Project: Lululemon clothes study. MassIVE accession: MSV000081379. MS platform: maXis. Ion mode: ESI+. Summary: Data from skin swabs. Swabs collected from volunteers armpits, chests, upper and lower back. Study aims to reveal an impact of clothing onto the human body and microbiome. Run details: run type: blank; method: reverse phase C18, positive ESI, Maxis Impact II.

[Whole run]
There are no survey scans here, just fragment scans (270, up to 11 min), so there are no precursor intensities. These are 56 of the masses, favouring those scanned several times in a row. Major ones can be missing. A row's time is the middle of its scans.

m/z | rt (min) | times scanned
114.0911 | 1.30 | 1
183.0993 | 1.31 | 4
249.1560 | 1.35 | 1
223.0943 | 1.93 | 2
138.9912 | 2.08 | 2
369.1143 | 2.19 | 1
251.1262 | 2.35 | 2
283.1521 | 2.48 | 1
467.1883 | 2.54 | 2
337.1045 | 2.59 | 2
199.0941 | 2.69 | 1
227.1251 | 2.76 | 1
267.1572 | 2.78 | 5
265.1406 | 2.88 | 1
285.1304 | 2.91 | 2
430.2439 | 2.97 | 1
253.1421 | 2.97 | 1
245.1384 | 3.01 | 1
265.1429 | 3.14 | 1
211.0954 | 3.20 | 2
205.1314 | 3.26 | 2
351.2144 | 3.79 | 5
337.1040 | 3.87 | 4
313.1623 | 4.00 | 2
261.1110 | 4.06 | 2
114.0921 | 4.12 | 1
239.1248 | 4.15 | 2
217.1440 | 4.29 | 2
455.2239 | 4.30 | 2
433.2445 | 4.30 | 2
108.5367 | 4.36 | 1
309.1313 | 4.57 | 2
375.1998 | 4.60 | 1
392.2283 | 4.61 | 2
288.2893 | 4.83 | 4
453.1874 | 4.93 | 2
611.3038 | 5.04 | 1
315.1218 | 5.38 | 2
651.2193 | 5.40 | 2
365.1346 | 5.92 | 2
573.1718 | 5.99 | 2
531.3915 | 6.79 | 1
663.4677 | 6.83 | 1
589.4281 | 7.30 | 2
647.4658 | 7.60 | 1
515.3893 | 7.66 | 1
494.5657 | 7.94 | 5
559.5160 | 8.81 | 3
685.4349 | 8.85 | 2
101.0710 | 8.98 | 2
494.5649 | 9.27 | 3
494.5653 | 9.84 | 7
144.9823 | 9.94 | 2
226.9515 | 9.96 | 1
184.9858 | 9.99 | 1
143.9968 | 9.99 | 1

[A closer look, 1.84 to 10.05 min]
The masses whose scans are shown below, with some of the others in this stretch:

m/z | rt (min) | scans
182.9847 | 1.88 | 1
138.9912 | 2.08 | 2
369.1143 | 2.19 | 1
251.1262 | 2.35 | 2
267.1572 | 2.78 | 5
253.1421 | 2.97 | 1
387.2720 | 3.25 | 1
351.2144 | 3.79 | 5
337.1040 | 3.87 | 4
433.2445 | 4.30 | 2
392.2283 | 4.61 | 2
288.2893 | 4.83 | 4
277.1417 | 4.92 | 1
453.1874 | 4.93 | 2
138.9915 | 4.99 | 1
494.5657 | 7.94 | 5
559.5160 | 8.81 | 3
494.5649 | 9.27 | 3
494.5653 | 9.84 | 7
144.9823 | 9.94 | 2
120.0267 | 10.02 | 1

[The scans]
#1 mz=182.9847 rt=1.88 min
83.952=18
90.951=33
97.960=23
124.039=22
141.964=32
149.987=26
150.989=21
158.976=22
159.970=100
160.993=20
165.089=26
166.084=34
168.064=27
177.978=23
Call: Reads as inorganic or metal-containing ion. A better scan would help confirm this. Estimated probability 0.78.

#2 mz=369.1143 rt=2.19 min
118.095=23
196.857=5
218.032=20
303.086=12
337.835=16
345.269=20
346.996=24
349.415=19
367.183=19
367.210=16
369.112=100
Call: Tentative composition C15H22NaO9+. Another ion of the same compound would help confirm this.

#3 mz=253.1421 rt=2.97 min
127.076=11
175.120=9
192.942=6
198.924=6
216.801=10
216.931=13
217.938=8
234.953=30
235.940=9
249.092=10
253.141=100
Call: Tentative composition C12H22NaO4+. A better scan would help confirm this.

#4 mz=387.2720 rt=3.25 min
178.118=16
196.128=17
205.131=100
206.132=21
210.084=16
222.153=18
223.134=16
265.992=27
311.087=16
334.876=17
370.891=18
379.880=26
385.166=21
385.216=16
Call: Ion formula C20H36N4NaO2+; adduct and structure open. A better scan would help confirm this.

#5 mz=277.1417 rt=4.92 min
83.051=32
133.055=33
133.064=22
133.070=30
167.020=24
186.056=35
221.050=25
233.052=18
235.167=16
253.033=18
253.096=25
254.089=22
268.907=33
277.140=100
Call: Tentative composition C14H22NaO4+. Another ion of the same compound would help confirm this. Some main peaks are unassigned, so the spectrum may be mixed.

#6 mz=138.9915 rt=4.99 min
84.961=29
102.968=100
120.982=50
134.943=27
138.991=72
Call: Likely calcium adduct ion: CaCH7O5+. Estimated probability 0.79.

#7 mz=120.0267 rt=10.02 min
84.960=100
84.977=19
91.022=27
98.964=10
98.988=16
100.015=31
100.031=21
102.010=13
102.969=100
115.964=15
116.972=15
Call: Reads as inorganic or metal-containing ion. Estimated probability 0.80.

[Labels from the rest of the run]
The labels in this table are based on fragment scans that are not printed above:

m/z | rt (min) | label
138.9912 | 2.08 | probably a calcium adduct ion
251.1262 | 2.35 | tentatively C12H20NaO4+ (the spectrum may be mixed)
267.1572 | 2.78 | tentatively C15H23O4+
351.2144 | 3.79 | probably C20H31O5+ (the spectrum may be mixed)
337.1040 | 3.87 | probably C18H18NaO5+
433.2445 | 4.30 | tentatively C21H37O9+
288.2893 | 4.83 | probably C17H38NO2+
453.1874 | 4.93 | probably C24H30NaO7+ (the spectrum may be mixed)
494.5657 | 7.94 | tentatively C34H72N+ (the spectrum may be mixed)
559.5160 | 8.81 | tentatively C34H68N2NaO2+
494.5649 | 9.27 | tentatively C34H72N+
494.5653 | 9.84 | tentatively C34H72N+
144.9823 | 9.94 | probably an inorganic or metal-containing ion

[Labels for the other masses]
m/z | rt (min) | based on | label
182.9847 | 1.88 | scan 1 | probably an inorganic or metal-containing ion
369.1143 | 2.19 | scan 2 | tentatively C15H22NaO9+
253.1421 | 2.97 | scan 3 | tentatively C12H22NaO4+
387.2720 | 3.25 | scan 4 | probably C20H36N4NaO2+
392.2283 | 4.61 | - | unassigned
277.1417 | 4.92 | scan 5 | tentatively C14H22NaO4+ (the spectrum may be mixed)
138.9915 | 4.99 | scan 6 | probably a calcium adduct ion
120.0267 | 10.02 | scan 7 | probably an inorganic or metal-containing ion